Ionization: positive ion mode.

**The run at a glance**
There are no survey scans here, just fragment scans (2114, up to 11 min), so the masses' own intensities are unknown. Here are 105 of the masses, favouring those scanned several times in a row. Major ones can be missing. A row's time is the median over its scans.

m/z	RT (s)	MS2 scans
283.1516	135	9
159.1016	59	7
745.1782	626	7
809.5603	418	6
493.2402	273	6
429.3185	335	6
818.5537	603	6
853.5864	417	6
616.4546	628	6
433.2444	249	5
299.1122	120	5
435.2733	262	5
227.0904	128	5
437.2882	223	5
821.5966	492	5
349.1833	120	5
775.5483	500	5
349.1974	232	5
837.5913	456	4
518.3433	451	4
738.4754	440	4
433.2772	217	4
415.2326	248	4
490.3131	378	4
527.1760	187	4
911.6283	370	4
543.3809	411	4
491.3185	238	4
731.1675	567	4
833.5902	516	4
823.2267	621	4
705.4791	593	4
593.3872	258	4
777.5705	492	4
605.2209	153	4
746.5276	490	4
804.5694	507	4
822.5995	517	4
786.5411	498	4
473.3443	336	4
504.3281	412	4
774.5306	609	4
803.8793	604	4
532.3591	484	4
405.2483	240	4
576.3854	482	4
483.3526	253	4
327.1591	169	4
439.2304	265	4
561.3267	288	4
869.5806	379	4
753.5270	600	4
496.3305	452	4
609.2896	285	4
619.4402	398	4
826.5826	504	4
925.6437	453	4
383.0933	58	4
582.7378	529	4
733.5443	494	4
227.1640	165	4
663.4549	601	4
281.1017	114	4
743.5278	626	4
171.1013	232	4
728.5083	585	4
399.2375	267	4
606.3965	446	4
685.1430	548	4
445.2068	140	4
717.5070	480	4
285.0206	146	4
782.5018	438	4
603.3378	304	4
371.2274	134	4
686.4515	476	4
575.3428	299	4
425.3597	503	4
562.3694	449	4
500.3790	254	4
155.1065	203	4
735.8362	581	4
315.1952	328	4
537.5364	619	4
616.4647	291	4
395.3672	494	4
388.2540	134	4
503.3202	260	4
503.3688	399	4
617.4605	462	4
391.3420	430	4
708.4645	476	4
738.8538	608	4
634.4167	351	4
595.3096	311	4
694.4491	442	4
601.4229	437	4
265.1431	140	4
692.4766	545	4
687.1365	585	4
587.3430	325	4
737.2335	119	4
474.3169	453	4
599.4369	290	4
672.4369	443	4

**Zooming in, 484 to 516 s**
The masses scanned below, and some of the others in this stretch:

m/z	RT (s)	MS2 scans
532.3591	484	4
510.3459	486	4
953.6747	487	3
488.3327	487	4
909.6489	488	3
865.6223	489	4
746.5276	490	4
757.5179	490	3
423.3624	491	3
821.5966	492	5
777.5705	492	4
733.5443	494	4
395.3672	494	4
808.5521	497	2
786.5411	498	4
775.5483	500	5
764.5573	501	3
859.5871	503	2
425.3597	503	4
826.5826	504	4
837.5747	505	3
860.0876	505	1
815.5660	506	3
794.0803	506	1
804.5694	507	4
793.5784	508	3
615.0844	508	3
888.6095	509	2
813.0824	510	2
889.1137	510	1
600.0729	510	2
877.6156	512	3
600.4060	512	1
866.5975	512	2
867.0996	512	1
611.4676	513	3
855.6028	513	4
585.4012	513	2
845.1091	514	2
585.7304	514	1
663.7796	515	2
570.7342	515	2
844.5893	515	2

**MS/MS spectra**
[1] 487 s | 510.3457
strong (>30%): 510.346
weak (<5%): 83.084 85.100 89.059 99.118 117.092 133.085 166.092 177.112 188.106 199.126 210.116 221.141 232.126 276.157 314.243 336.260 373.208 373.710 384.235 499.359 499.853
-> Ion formula probably C25H54NO5P2+. This scan alone may not settle the call.

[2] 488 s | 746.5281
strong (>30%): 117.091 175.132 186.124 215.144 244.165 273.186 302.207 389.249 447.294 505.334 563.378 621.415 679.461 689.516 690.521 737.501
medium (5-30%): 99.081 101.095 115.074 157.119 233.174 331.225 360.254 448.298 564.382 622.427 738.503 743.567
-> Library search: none. Formula: undetermined. Low-mass fragments fit 117.091 C6H13O2+, 99.081 C6H11O+.

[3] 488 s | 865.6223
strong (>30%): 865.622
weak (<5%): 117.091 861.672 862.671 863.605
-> Ion formula probably C44H90NaO14+. This ion alone may not settle the call.

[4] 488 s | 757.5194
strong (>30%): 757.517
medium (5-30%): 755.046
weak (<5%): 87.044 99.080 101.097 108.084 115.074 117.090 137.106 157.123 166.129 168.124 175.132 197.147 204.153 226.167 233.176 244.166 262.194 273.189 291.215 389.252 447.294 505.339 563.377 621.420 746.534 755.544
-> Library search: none. Formula: undetermined. Low-mass fragments fit 137.106 C8H13N2+, 87.044 C4H7O2+.

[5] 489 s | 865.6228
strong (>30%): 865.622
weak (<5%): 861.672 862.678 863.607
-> Ion formula probably C44H90NaO14+. This ion alone may not settle the call.

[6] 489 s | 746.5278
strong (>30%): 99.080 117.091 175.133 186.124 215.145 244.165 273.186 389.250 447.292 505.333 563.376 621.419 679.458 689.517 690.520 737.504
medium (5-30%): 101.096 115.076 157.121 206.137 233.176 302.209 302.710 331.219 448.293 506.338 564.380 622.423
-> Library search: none. Formula: undetermined. Low-mass fragments fit 115.076 C6H11O2+, 101.096 C6H13O+.

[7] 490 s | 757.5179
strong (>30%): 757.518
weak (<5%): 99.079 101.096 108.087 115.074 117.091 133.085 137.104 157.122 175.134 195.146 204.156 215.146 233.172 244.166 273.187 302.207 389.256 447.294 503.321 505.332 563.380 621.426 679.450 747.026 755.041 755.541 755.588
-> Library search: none. Formula: undetermined. Low-mass fragments fit 157.122 C9H17O2+, 117.091 C6H13O2+.

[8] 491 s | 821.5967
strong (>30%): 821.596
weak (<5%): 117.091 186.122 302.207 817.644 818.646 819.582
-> Ion formula probably C42H86NaO13+. This ion alone may not settle the call.

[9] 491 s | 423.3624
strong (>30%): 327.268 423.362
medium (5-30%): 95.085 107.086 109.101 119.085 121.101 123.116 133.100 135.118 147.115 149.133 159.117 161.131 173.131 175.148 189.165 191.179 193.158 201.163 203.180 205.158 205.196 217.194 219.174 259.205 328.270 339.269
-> C30H47O+; most likely C30H46O as [M+H]+. No structure assigned.
Peak assignments: 95.085 C7H11+; 107.086 C8H11+; 109.101 C8H13+; 119.085 C9H11+; 121.101 C9H13+; 123.116 C9H15+; 149.133 C11H17+; 159.117 C12H15+; 173.131 C13H17+; 175.148 C13H19+; 191.179 C14H23+; 193.158 C13H21O+; 201.163 C15H21+; 203.180 C15H23+; 205.158 C14H21O+; 217.194 C16H25+; 219.174 C15H23O+; 259.205 C18H27O+; 327.268 C23H35O+; 339.269 C24H35O+; 423.362 C30H47O+ (precursor)

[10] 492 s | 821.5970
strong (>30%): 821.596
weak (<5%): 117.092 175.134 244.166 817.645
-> Ion formula probably C42H86NaO13+. This ion alone may not settle the call.

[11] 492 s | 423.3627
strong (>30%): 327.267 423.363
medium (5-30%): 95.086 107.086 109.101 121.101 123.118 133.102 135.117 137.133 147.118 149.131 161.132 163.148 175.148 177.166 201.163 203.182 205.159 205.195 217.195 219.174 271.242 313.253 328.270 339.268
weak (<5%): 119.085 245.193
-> C30H47O+; most likely C30H46O as [M+H]+. No structure assigned.
Peak assignments: 95.086 C7H11+; 107.086 C8H11+; 109.101 C8H13+; 119.085 C9H11+; 121.101 C9H13+; 133.102 C10H13+; 135.117 C10H15+; 137.133 C10H17+; 161.132 C12H17+; 163.148 C12H19+; 175.148 C13H19+; 201.163 C15H21+; 205.159 C14H21O+; 205.195 C15H25+; 217.195 C16H25+; 219.174 C15H23O+; 271.242 C20H31+; 313.253 C22H33O+; 327.267 C23H35O+; 339.268 C24H35O+; 423.363 C30H47O+ (precursor)

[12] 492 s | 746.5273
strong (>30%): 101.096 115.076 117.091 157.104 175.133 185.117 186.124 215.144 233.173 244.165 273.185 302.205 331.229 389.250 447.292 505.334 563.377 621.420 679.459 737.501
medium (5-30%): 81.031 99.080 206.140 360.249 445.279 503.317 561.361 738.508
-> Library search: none. Formula: undetermined. Low-mass fragments fit 117.091 C6H13O2+, 115.076 C6H11O2+, 101.096 C6H13O+, 99.080 C6H11O+.

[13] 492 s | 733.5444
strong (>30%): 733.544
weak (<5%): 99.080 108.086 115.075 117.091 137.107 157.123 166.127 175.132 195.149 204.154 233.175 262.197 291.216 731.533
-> C38H78NaO11+; most likely C38H78O11 as [M+Na]+. No structure assigned. This ion alone may not settle the call.
Peak assignments: 99.080 C6H11O+; 115.075 C6H11O2+; 117.091 C6H13O2+; 157.123 C9H17O2+; 175.132 C9H19O3+; 233.175 C12H25O4+; 291.216 C15H31O5+; 733.544 C38H78NaO11+ (precursor)

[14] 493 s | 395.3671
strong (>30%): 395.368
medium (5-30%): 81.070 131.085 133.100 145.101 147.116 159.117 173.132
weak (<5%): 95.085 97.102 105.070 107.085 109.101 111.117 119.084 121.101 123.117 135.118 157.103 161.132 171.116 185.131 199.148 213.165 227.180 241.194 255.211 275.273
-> Ion formula probably C29H47+. Class: Steroids and steroid derivatives.
Peak assignments: 81.070 C6H9+; 95.085 C7H11+; 105.070 C8H9+; 107.085 C8H11+; 109.101 C8H13+; 111.117 C8H15+; 121.101 C9H13+; 123.117 C9H15+; 131.085 C10H11+; 133.100 C10H13+; 145.101 C11H13+; 147.116 C11H15+; 159.117 C12H15+; 161.132 C12H17+; 171.116 C13H15+; 173.132 C13H17+; 199.148 C15H19+; 227.180 C17H23+; 241.194 C18H25+; 255.211 C19H27+; 275.273 C20H35+; 395.368 C29H47+ (precursor)
Candidates, with the chance of each: Ikshusterol, CCC(CCC(C)C1CCC2C3C(O)C=C4CC(O)CCC4(C)C3CCC12C)C(C)C as [M+H-2H2O]+ (19%); Stigmast-4-ene-3,6-diol, CCC(CCC(C)C1CCC2C3CC(O)C4=CC(O)CCC4(C)C3CCC12C)C(C)C as [M+H-2H2O]+ (4%); CCC(CCC(C)C1CCC2C3C=CC4=CC=CCC4(C)C3CCC12C)C(C)C as [M+H]+ (4%); none of these (73%)

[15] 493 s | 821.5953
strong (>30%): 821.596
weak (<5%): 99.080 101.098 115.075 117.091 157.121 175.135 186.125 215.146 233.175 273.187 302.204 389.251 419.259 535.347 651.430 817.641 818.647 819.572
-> Ion formula probably C42H86NaO13+. This ion alone may not settle the call.

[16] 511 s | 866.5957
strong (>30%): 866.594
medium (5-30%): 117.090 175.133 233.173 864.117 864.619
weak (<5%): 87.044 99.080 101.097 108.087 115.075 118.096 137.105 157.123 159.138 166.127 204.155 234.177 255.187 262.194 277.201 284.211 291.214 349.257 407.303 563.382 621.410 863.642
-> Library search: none. Formula: undetermined. Low-mass fragments fit 159.138 C9H19O2+, 157.123 C9H17O2+, 115.075 C6H11O2+, 87.044 C4H7O2+.

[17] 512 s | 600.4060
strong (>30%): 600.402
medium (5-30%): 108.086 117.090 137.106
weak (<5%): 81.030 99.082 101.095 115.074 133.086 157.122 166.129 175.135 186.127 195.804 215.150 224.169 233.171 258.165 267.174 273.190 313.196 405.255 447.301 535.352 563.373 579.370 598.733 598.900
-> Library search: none. Formula: undetermined. Low-mass fragments fit 157.122 C9H17O2+, 133.086 C6H13O3+. Commonly read as 133.086 (polyethylene glycol unit), though other structures fit.

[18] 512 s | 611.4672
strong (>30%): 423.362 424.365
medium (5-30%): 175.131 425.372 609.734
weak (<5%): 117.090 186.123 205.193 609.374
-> Ion formula probably C39H63O5+. This scan alone may not settle the call.
Peak assignments: 423.362 C30H47O+

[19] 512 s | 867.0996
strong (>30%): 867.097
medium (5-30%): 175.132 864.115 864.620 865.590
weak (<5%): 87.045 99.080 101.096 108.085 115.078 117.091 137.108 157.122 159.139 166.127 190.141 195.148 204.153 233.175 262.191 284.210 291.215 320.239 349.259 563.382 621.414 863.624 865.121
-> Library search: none. Formula: undetermined. Low-mass fragments fit 157.122 C9H17O2+, 137.108 C8H13N2+, 117.091 C6H13O2+, 101.096 C6H13O+.

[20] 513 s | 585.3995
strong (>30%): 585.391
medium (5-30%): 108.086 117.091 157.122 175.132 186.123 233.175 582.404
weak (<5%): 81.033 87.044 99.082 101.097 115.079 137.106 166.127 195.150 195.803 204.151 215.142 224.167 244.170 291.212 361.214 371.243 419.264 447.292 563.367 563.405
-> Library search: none. Formula: undetermined. Low-mass fragments fit 157.122 C9H17O2+, 137.106 C8H13N2+, 117.091 C6H13O2+, 101.097 C6H13O+, 87.044 C4H7O2+.

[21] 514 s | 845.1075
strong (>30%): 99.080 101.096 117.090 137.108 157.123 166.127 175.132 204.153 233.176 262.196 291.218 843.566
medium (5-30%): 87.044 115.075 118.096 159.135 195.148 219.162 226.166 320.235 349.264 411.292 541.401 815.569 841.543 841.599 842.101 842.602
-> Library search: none. Formula: undetermined. Low-mass fragments fit 137.108 C8H13N2+, 115.075 C6H11O2+, 101.096 C6H13O+, 99.080 C6H11O+, 87.044 C4H7O2+.

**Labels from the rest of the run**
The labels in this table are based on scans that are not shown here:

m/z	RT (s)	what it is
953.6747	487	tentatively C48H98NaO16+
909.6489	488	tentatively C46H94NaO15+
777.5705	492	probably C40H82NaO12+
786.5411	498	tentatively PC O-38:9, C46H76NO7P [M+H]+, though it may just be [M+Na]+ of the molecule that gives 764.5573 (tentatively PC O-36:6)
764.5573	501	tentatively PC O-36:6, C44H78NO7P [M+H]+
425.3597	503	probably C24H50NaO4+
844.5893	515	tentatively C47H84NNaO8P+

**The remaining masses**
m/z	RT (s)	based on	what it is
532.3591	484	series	probably an ethoxylated polymer, in a series 44.026 Da apart in neutral mass
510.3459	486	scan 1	tentatively C25H54NO5P2+, in a PEG-type series, so probably a contaminant
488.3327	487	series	probably an ethoxylated polymer, in a series 44.026 Da apart in neutral mass
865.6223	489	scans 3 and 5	tentatively C44H90NaO14+
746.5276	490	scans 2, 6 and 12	unknown
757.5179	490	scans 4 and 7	unknown
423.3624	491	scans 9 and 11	probably C30H46O [M+H]+
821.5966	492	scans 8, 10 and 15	tentatively C42H86NaO13+
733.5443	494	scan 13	probably C38H78O11 [M+Na]+
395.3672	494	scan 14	tentatively C29H47+
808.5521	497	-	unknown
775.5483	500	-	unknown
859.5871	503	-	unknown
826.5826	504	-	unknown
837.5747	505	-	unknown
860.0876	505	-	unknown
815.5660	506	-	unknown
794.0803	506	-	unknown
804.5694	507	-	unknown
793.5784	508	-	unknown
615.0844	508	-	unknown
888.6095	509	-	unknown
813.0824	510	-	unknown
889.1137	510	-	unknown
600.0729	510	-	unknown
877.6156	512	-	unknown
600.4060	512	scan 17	unknown
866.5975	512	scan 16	unknown
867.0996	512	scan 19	unknown
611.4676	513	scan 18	tentatively C39H63O5+
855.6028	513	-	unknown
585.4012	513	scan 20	unknown
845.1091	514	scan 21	unknown
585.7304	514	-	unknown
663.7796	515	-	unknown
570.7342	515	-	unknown